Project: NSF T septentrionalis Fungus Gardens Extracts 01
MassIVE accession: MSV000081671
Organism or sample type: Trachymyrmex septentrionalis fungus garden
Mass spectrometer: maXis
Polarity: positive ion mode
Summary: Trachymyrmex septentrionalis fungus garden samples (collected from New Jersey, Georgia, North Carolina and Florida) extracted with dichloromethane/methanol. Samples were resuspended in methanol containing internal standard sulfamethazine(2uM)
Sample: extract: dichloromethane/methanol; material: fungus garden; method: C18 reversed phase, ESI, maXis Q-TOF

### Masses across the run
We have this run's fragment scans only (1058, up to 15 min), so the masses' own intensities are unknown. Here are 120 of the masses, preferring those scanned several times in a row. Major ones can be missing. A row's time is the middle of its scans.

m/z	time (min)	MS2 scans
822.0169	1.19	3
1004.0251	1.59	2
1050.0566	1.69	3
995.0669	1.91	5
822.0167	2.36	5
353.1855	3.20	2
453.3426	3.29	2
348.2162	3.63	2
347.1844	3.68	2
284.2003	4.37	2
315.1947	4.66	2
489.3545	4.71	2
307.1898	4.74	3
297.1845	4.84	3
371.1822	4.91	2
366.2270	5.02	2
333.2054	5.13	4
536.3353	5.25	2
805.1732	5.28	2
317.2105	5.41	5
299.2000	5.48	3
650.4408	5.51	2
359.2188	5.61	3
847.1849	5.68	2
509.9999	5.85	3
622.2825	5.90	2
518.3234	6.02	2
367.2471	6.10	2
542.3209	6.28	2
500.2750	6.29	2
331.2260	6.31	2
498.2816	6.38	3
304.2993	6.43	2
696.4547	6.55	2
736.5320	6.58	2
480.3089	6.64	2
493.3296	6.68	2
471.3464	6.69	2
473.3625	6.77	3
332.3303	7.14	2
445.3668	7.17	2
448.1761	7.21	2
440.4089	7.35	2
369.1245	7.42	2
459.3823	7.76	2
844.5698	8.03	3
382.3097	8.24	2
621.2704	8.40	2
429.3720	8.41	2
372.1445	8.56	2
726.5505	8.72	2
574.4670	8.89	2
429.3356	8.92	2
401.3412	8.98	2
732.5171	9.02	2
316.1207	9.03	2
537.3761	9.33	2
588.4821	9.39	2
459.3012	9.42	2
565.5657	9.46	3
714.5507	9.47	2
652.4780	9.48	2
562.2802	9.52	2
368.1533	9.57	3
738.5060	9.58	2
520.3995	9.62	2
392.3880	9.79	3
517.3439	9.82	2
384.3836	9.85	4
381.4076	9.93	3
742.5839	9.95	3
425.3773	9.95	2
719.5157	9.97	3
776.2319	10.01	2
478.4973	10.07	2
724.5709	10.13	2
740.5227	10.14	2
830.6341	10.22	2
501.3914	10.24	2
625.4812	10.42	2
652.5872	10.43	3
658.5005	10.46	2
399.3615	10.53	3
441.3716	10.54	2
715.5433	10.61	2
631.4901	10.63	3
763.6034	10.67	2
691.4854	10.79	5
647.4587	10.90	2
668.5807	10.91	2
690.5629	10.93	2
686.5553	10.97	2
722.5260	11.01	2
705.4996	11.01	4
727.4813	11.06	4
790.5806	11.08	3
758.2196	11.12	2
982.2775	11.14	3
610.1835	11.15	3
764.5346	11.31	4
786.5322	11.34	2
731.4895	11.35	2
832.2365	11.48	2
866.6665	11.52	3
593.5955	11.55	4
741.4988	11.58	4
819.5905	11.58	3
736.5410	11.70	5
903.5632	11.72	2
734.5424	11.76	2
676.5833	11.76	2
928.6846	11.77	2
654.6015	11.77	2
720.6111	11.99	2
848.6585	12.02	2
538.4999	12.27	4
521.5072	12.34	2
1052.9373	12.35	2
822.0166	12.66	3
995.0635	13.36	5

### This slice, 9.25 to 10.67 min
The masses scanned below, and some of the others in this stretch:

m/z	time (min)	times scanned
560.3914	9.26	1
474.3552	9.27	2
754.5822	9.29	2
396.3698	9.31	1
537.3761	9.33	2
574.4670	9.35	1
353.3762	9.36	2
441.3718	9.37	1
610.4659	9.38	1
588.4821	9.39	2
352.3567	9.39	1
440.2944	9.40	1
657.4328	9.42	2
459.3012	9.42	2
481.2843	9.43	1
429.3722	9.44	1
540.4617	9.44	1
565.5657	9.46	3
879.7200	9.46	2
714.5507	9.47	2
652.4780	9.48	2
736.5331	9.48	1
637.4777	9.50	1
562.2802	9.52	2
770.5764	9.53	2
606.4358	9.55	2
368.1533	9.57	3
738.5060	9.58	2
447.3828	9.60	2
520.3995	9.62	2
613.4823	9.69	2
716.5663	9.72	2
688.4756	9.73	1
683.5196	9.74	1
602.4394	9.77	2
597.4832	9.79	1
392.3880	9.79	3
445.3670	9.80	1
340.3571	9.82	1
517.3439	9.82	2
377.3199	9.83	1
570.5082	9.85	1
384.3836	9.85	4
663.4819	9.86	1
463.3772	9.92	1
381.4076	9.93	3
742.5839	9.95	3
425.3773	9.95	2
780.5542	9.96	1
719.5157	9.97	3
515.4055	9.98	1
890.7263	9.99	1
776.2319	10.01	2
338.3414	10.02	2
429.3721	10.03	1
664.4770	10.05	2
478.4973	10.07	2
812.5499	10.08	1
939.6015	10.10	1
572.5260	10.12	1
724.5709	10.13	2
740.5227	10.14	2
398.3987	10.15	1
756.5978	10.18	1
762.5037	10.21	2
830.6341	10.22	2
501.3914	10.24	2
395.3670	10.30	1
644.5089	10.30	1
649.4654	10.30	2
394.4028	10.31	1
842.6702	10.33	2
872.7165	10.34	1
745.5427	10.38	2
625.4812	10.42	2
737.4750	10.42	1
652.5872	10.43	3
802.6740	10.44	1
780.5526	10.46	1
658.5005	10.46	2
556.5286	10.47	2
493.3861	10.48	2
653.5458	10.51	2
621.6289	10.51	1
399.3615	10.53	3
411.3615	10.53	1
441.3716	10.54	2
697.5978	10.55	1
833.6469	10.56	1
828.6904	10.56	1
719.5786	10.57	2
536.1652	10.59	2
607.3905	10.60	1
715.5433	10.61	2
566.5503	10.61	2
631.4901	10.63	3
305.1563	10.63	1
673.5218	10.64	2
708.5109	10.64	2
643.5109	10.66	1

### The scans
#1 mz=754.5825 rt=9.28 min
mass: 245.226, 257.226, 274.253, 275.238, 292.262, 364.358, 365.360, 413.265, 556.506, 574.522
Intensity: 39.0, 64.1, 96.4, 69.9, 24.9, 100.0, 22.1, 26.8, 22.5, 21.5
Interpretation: Probably HexCer 37:3;O3, C43H79NO9, as [M+H]+. Confidence 0.84.
Peak assignments:
  245.226: C18H29+
  257.226: C19H29+
  274.253: C19H32N+
  292.262: C19H34NO+
  364.358: C24H46NO+

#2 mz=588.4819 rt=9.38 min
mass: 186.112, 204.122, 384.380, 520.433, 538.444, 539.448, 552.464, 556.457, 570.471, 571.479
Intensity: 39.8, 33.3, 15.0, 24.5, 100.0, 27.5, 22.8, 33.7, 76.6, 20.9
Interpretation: Likely formula C33H65NO7 ([M+H]+, ion C33H66NO7+). Confidence 0.95.
Peak assignments:
  186.112: C9H16NO3+
  204.122: C9H18NO4+
  538.444: C32H60NO5+
  552.464: C33H62NO5+ (loss of 2 H2O)
  556.457: C32H62NO6+ (loss of CH4O)
  570.471: C33H64NO6+ (loss of H2O)

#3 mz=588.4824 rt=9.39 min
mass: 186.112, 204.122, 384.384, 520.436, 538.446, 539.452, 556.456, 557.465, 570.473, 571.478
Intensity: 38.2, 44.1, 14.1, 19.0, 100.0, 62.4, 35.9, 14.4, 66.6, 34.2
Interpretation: Likely formula C33H65NO7 ([M+H]+, ion C33H66NO7+). Confidence 0.96.
Peak assignments:
  186.112: C9H16NO3+
  204.122: C9H18NO4+
  384.384: C24H50NO2+
  520.436: C32H58NO4+
  538.446: C32H60NO5+
  556.456: C32H62NO6+ (loss of CH4O)
  570.473: C33H64NO6+ (loss of H2O)

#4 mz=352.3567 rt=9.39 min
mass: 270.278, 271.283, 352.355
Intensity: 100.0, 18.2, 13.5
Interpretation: Likely formula C23H45NO ([M+H]+, ion C23H46NO+). Confidence 0.91.
Peak assignments:
  270.278: C17H36NO+ (loss of C6H10)
  352.355: precursor
Possible structures for C23H45NO [M+H]+ (probability):
  N-cyclohexylheptadecanamide, CCCCCCCCCCCCCCCCC(=O)NC1CCCCC1: 25%
  CCCCCCCCCCCCCCCC(=O)N(C)C1CCCCC1 (in silico): 4%
  not listed: 71%

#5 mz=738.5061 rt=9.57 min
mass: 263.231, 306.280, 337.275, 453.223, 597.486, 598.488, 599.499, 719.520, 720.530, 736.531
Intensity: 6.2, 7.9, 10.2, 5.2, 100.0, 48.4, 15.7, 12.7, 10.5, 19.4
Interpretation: PE 36:5, C41H72NO8P, [M+H]+; phosphatidylethanolamine by its class-specific fragments.
Peak assignments:
  306.280: C20H36NO+
  337.275: C24H35N+•

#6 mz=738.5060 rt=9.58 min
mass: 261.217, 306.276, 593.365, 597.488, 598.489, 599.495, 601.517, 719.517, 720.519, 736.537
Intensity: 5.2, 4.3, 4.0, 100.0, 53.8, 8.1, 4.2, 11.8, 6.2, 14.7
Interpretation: phosphatidylethanolamine; PE 36:5; C41H72NO8P; [M+H]+.
Peak assignments:
  597.488: C39H65O4+
  601.517: C39H69O4+

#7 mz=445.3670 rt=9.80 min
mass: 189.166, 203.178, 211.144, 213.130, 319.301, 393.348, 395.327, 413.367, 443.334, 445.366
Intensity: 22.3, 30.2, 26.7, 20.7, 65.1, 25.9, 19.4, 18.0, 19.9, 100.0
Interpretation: Best ion formula, uncertain: C29H49O3+. Some main peaks are unassigned, so the spectrum may be mixed.

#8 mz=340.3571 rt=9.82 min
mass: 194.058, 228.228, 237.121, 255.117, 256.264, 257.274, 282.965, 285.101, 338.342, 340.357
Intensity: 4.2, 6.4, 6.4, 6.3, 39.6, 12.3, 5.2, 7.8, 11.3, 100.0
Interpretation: Best ion formula, uncertain: C22H46NO+.

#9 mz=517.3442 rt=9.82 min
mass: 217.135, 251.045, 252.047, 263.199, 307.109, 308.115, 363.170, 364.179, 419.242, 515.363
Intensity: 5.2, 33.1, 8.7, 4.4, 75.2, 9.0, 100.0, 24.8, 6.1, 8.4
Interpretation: Likely formula C31H49O4P ([M+H]+, ion C31H50O4P+). Confidence 0.91.
Peak assignments:
  307.109: C16H20O4P+
  363.170: C20H28O4P+
  364.179: C20H29O4P+•
Possible structures for C31H49O4P [M+H]+ (probability):
  CC(C)OP(=O)(Oc1ccc(C(C)(C)C)cc1C(C)(C)C)Oc1ccc(C(C)(C)C)cc1C(C)(C)C (in silico): 14%
  CCCOP(=O)(Oc1ccc(C(C)(C)C)cc1C(C)(C)C)Oc1ccc(C(C)(C)C)cc1C(C)(C)C (in silico): 6%
  not listed: 80%

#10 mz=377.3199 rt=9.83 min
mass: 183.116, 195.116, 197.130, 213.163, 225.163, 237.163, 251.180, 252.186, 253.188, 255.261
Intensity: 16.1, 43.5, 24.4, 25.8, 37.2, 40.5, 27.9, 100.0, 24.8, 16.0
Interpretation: Best ion formula, uncertain: C28H41+. This scan alone may not settle the call. Confidence 0.83.
Peak assignments:
  183.116: C14H15+
  213.163: C16H21+
  225.163: C17H21+
  237.163: C18H21+
  251.180: C19H23+
  252.186: C19H24+•
Possible structures for C28H44O2 [M+H-2H2O]+ (probability):
  1alpha-hydroxyvitamin D2, C=C1C(=CC=C2CCCC3(C)C2CCC3C(C)C=CC(C)C(C)C)CC(O)CC1O: 33%
  CC1=C(C=CC2=CCCC3(C)C2CCC3C(C)C=CC(C)C(C)C)CC(O)CC1O: 5%
  5,6-Epoxyergosterol, CC(C)C(C)C=CC(C)C1CCC2C3=CC4OC45CC(O)CCC5(C)C3CCC21C: 3%
  not listed: 59%

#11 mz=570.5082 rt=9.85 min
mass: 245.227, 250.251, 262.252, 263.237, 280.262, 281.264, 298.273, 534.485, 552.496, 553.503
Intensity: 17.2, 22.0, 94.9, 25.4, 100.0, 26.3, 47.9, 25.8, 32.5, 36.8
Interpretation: Composition C34H68NO5+; not identified further. This scan alone may not settle the call.

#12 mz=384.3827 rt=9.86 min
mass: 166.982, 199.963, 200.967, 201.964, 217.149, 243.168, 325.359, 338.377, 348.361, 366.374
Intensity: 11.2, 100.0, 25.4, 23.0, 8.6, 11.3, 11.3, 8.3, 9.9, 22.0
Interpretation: Best ion formula, uncertain: C24H50NO2+. Some main peaks are unassigned, so the spectrum may be mixed.

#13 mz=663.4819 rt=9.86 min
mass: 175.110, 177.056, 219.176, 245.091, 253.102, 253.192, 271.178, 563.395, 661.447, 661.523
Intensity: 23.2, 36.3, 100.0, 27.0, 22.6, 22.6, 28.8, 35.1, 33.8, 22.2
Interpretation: Best ion formula, uncertain: C39H67O8+. This scan alone may not settle the call.

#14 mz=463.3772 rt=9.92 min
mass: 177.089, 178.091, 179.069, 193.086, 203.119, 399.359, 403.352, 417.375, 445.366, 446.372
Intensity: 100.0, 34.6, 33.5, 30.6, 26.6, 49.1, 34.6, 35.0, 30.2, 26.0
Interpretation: Best ion formula, uncertain: C29H51O4+. Some main peaks are unassigned, so the spectrum may be mixed.

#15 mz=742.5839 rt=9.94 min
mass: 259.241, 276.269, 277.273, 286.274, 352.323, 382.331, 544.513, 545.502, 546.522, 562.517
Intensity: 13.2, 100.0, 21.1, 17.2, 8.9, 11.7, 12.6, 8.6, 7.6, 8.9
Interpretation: [M+H]+ of HexCer 36:2;O3, C42H79NO9. Confidence 0.94.
Peak assignments:
  259.241: C19H31+
  276.269: C19H34N+
  286.274: C17H36NO2+
  382.331: C23H44NO3+
  546.522: C36H68NO2+
  562.517: C36H68NO3+

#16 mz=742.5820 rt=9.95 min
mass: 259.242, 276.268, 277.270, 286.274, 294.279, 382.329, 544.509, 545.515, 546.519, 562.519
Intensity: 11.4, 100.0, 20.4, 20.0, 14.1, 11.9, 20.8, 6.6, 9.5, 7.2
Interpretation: [M+H]+ of HexCer 36:2;O3, C42H79NO9. Confidence 0.95.
Peak assignments:
  259.242: C19H31+
  276.268: C19H34N+
  286.274: C17H36NO2+
  294.279: C19H36NO+
  544.509: C36H66NO2+
  562.519: C36H68NO3+

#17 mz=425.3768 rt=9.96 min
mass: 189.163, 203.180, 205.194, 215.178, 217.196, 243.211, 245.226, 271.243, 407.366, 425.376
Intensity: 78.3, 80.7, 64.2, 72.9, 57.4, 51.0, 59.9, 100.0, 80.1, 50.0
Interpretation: Composition C30H49O+; not identified further. Confidence 1.00.
Peak assignments:
  189.163: C14H21+
  203.180: C15H23+
  205.194: C15H25+
  215.178: C16H23+
  243.211: C18H27+
  245.226: C18H29+
  271.243: C20H31+
  407.366: C30H47+ (loss of H2O)
  425.376: precursor

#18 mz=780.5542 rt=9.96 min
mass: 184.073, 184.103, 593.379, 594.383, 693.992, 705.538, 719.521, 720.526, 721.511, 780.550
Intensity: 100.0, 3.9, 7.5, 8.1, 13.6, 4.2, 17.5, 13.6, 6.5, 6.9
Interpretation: Fragments are those of a phosphatidylcholine. Mass fits PC 36:5, C44H78NO8P, as [M+H]+. Only the total of carbons and double bonds is known.
Peak assignments:
  184.073: C5H15NO4P+
  719.521: C42H74NO6P+•
  780.550: precursor

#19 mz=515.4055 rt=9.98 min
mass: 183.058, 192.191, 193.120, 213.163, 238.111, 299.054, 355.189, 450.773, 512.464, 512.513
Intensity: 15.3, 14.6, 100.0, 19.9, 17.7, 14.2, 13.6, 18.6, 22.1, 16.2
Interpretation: Best ion formula, uncertain: C31H56NaO4+. Another ion of the same compound would help confirm this. Some main peaks are unassigned, so the spectrum may be mixed.

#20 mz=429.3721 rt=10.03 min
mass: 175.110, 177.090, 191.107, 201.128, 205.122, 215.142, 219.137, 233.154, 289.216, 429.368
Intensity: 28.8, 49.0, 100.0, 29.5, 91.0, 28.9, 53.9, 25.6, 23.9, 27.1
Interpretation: Composition C29H49O2+; not identified further. Confidence 0.97.
Peak assignments:
  191.107: C12H15O2+
  201.128: C14H17O+
  205.122: C13H17O2+
  215.142: C15H19O+
  219.137: C14H19O2+
  233.154: C15H21O2+
  289.216: C19H29O2+
  429.368: precursor

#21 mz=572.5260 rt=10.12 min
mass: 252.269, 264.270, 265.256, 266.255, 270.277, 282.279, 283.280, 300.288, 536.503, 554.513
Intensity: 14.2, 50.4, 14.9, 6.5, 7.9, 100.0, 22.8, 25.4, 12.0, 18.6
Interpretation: Likely formula C34H69NO5 ([M+H]+, ion C34H70NO5+). Confidence 0.97.
Peak assignments:
  252.269: C17H34N+
  264.270: C18H34N+
  282.279: C18H36NO+
  300.288: C18H38NO2+
  536.503: C34H66NO3+ (loss of 2 H2O)
  554.513: C34H68NO4+ (loss of H2O)

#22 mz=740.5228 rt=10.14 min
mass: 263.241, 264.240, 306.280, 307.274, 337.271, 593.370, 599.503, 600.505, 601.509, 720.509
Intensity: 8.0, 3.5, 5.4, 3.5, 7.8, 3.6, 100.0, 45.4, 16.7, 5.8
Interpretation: phosphatidylethanolamine; PE 36:4; C41H74NO8P; [M+H]+.
Peak assignments:
  306.280: C20H36NO+
  599.503: C39H67O4+

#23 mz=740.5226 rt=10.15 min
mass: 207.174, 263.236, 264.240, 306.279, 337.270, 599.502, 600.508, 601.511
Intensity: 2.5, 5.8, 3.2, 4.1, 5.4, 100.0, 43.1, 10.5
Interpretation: phosphatidylethanolamine; PE 36:4; C41H74NO8P; [M+H]+.
Peak assignments:
  263.236: C18H31O+
  306.279: C20H36NO+
  599.502: C39H67O4+

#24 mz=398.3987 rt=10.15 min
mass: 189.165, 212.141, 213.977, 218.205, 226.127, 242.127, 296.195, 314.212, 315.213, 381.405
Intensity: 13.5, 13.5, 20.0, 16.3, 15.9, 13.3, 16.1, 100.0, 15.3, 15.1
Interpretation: Best ion formula, uncertain: C25H52NO2+. Some main peaks are unassigned, so the spectrum may be mixed.

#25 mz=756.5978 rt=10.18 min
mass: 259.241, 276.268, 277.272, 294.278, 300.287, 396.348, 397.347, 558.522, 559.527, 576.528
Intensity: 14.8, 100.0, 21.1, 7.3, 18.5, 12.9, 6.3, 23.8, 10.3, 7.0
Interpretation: Likely formula C43H81NO9 ([M+H]+, ion C43H82NO9+). Confidence 0.99. Class: Sphingolipids.
Peak assignments:
  259.241: C19H31+
  276.268: C19H34N+
  294.278: C19H36NO+
  396.348: C24H46NO3+
  397.347: C28H45O+

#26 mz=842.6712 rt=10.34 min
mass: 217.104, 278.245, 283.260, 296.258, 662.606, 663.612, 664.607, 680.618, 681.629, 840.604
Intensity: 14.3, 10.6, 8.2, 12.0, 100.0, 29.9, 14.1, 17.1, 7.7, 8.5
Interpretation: Likely formula C48H91NO10 ([M+H]+, ion C48H92NO10+). Confidence 0.93. Class: Sphingolipids.
Peak assignments:
  296.258: C18H34NO2+
  662.606: C42H80NO4+
  680.618: C42H82NO5+

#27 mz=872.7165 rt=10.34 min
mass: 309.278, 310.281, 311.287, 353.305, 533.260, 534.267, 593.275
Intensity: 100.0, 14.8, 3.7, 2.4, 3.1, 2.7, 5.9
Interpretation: [M+NH4]+ of C50H94O10; probably CCCCCCCCC=CCCCCCCCC(=O)OCCOCCOCCOCCOCCOCCOCCOC(=O)CCCCCCCC=CCCCCCCCC or a near isomer. Confidence 0.75.
Peak assignments:
  309.278: C20H37O2+

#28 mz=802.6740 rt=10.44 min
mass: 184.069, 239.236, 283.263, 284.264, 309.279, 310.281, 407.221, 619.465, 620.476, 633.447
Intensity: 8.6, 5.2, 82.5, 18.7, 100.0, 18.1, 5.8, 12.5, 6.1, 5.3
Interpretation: Best ion formula, uncertain: C46H92NO9+. Confidence 0.71.
Peak assignments:
  239.236: C16H31O+
  283.263: C18H35O2+
  309.279: C20H37O2+
Possible structures for C46H88O9 [M+NH4]+ (probability):
  CCCCCCCCC=CCCCCCCCC(=O)OCCOCCOCCOCCOCCOCCOC(=O)CCCCCCCCCCCCCCC (in silico): 19%
  not listed: 81%

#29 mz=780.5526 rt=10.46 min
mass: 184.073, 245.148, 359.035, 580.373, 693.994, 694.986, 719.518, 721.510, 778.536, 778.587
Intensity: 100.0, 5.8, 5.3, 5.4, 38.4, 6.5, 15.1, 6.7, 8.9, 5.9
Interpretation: Lipid: PC 36:5 (C44H78NO8P, [M+H]+). Only the total of carbons and double bonds is known.
Peak assignments:
  184.073: C5H15NO4P+
  580.373: C32H55NO6P+

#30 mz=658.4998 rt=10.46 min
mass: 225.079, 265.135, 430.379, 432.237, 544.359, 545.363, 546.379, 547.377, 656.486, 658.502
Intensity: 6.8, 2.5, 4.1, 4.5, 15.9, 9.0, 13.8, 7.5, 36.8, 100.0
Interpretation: Best ion formula, uncertain: C38H69NNaO6+. Another ion of the same compound would help confirm this.

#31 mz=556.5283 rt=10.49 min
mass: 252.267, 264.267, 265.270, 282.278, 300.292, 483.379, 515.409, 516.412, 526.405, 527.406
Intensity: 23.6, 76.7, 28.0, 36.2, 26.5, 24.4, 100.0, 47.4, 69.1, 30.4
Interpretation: Best ion formula, uncertain: C34H70NO4+. Some main peaks are unassigned, so the spectrum may be mixed.

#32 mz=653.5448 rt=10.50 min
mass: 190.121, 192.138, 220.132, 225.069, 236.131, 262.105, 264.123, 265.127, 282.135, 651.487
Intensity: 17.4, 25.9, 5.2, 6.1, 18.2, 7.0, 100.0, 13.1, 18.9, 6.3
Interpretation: Best ion formula, uncertain: C38H73N2O6+. Another ion of the same compound would help confirm this. Confidence 0.65.
Peak assignments:
  192.138: C12H18NO+
  236.131: C16H16N2+•
  264.123: C14H18NO4+
  282.135: C14H20NO5+

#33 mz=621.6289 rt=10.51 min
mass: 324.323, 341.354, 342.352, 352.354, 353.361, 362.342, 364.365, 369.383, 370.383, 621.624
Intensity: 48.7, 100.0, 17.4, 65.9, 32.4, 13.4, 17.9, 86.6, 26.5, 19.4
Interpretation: Best ion formula, uncertain: C40H81N2O2+.

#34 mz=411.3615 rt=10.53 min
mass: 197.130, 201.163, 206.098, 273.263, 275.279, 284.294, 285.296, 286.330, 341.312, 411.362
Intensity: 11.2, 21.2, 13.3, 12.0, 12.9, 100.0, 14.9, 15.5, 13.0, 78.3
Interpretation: Best ion formula, uncertain: C29H47O+. Some main peaks are unassigned, so the spectrum may be mixed.

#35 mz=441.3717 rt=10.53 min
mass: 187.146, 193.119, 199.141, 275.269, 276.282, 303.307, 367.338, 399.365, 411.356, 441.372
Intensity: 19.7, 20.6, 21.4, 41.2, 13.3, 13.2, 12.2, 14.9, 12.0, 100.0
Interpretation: Best ion formula, uncertain: C30H49O2+. This scan alone may not settle the call.

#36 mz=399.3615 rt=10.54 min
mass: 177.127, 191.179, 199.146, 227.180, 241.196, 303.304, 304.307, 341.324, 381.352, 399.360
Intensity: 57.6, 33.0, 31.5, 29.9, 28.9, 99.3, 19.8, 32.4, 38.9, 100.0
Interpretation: Composition C28H47O+; not identified further. This scan alone may not settle the call. Confidence 0.94.
Peak assignments:
  177.127: C12H17O+
  191.179: C14H23+
  227.180: C17H23+
  241.196: C18H25+
  303.304: C22H39+ (loss of C6H8O)
  381.352: C28H45+ (loss of H2O)
  399.360: precursor
Possible structures for C28H46O [M+H]+ (probability):
  4alpha-methylzymosterol, CC(C)=CCCC(C)C1CCC2C3=C(CCC21C)C1(C)CCC(O)C(C)C1CC3: 16%
  not listed: 84%

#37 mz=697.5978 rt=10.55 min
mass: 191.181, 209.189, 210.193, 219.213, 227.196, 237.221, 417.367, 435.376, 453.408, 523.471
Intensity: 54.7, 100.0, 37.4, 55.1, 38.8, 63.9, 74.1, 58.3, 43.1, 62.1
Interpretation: Best ion formula, uncertain: C42H81O7+. This scan alone may not settle the call. Some main peaks are unassigned, so the spectrum may be mixed.

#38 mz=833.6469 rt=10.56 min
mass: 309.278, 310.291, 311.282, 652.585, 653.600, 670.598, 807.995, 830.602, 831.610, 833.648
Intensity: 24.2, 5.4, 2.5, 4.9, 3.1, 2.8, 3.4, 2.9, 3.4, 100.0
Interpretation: Tentatively CCCCCCCCC=CCCCCCCCC(=O)OCCOCCOCCOCCOCCOCCOC(=O)CCCCCCCC=CCCCCCCCC or a related isomer (C48H90O9, [M+Na]+). Confidence 0.58. Class: Glycerolipids. Another ion of the same compound would help confirm this.
Peak assignments:
  309.278: C20H37O2+
  833.648: precursor

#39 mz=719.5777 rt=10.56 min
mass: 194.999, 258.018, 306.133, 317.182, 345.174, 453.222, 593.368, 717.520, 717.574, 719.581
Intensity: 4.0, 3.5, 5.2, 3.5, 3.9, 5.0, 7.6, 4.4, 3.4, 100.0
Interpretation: Composition C42H80NaO7+; not identified further. Another ion of the same compound would help confirm this.

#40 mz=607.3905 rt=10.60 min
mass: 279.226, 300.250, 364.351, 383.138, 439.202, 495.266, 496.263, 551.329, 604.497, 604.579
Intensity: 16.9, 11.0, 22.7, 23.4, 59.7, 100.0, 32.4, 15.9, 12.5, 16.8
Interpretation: Best ion formula, uncertain: C38H56O4P+. Confidence 0.81.
Peak assignments:
  439.202: C26H32O4P+
  495.266: C30H40O4P+
  551.329: C34H48O4P+ (loss of C4H8)

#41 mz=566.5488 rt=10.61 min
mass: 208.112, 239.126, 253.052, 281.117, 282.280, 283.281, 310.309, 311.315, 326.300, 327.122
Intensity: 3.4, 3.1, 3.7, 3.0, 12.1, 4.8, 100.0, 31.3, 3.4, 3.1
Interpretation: Tentatively the lipid Cer 36:1;O2 (C36H71NO3, [M+H]+). This scan alone may not settle the call. Confidence 0.53.
Peak assignments:
  282.280: C18H36NO+
  310.309: C20H40NO+

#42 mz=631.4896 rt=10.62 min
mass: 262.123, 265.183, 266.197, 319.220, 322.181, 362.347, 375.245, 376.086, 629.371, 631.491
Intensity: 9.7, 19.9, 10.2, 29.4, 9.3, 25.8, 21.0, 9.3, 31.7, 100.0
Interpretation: Composition C37H68NaO6+; not identified further. Another ion of the same compound would help confirm this. Some main peaks are unassigned, so the spectrum may be mixed.

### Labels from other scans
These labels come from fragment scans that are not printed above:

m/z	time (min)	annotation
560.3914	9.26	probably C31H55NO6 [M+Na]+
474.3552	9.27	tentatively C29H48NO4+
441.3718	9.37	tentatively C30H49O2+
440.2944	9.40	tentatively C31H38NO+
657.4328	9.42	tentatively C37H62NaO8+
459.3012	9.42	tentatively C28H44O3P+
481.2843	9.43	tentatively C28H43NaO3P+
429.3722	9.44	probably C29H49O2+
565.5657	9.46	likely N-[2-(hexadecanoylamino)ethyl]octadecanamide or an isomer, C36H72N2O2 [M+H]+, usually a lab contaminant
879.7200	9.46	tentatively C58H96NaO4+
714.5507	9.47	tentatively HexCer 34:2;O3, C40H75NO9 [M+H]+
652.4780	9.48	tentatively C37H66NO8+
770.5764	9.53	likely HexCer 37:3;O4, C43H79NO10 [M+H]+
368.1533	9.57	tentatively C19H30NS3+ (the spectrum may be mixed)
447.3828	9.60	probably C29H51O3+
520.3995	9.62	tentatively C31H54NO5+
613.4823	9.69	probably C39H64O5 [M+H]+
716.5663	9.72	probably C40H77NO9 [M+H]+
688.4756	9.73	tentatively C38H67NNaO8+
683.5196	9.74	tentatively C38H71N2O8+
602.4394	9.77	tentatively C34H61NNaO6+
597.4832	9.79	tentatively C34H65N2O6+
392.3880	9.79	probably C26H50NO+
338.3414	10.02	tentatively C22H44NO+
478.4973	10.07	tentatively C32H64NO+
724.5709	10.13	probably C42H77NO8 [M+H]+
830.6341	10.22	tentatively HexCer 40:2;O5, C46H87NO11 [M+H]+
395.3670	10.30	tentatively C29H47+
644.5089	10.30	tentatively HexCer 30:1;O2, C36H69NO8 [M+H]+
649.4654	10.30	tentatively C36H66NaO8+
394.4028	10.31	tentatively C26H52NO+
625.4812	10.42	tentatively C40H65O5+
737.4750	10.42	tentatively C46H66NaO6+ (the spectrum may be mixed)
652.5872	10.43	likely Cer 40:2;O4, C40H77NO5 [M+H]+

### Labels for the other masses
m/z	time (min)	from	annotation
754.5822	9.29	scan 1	likely HexCer 37:3;O3, C43H79NO9 [M+H]+
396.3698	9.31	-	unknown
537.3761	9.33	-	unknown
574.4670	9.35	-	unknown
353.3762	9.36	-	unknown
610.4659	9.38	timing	probably [M+Na]+ of the molecule that gives 588.4821 (C33H65NO7)
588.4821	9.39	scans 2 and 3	probably C33H65NO7 [M+H]+
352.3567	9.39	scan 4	probably C23H45NO [M+H]+
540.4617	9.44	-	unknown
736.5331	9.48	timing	probably [M+Na]+ of the molecule that gives 714.5507 (tentatively HexCer 34:2;O3)
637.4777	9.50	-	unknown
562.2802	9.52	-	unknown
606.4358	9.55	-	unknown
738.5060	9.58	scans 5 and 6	PE 36:5, C41H72NO8P [M+H]+
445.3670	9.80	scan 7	tentatively C29H49O3+ (the spectrum may be mixed)
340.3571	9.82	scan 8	tentatively C22H46NO+
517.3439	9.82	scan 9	probably C31H49O4P [M+H]+
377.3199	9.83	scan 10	tentatively C28H41+
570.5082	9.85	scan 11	probably C34H68NO5+
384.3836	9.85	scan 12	tentatively C24H50NO2+ (the spectrum may be mixed)
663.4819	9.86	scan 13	tentatively C39H67O8+
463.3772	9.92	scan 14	tentatively C29H51O4+ (the spectrum may be mixed)
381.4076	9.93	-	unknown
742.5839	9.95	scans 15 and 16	HexCer 36:2;O3, C42H79NO9 [M+H]+
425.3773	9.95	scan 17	C30H49O+
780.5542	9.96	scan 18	PC 36:5, C44H78NO8P [M+H]+
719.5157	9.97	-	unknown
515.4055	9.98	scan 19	tentatively C31H56NaO4+ (the spectrum may be mixed)
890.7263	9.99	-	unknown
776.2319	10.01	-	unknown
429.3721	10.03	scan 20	C29H49O2+
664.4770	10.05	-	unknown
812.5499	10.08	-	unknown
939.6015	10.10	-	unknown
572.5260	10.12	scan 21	probably C34H69NO5 [M+H]+
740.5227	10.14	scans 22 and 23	PE 36:4, C41H74NO8P [M+H]+
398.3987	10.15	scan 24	tentatively C25H52NO2+ (the spectrum may be mixed)
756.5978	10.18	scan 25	probably C43H81NO9 [M+H]+
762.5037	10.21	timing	probably [M+Na]+ of the molecule that gives 740.5227 (PE 36:4)
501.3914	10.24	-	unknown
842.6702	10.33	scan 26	probably C48H91NO10 [M+H]+
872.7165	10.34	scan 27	likely CCCCCCCCC=CCCCCCCCC(=O)OCCOCCOCCOCCOCCOCCOCCOC(=O)CCCCCCCC=CCCCCCCCC or an isomer, C50H94O10 [M+NH4]+, usually a lab contaminant
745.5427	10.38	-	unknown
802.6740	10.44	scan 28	tentatively C46H92NO9+
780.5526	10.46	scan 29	PC 36:5, C44H78NO8P [M+H]+
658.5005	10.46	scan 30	tentatively C38H69NNaO6+
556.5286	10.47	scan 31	tentatively C34H70NO4+ (the spectrum may be mixed)
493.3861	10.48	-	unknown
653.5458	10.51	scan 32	tentatively C38H73N2O6+
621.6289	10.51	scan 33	tentatively C40H81N2O2+
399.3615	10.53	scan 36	probably C28H47O+
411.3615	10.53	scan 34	tentatively C29H47O+ (the spectrum may be mixed)
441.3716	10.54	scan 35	tentatively C30H49O2+
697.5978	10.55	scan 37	tentatively C42H81O7+ (the spectrum may be mixed)
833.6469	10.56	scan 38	tentatively CCCCCCCCC=CCCCCCCCC(=O)OCCOCCOCCOCCOCCOCCOC(=O)CCCCCCCC=CCCCCCCCC or an isomer, C48H90O9 [M+Na]+, usually a lab contaminant
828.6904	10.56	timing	probably [M+NH4]+ of the molecule that gives 833.6469 (C48H90O9), usually a lab contaminant
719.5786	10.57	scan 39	probably C42H80NaO7+
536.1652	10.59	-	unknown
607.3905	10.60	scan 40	tentatively C38H56O4P+
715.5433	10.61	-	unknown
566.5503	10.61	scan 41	tentatively Cer 36:1;O2, C36H71NO3 [M+H]+
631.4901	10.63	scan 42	probably C37H68NaO6+ (the spectrum may be mixed)
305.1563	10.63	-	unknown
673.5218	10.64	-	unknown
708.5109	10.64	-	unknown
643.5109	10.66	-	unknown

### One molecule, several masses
- At 9.39 min, 2 masses probably come from one molecule, C33H65NO7: 588.4821 [M+H]+ and 610.4659 [M+Na]+.
- At 9.47 min, 2 masses probably come from one molecule, tentatively HexCer 34:2;O3 (C40H75NO9): 714.5507 [M+H]+ and 736.5331 [M+Na]+.
- At 10.14 min, 2 masses probably come from one molecule, PE 36:4 (C41H74NO8P): 740.5227 [M+H]+ and 762.5037 [M+Na]+.
- At 10.56 min, 2 masses probably come from one molecule, tentatively CCCCCCCCC=CCCCCCCCC(=O)OCCOCCOCCOCCOCCOCCOC(=O)CCCCCCCC=CCCCCCCCC or an isomer (C48H90O9), usually a lab contaminant: 833.6469 [M+Na]+ and 828.6904 [M+NH4]+.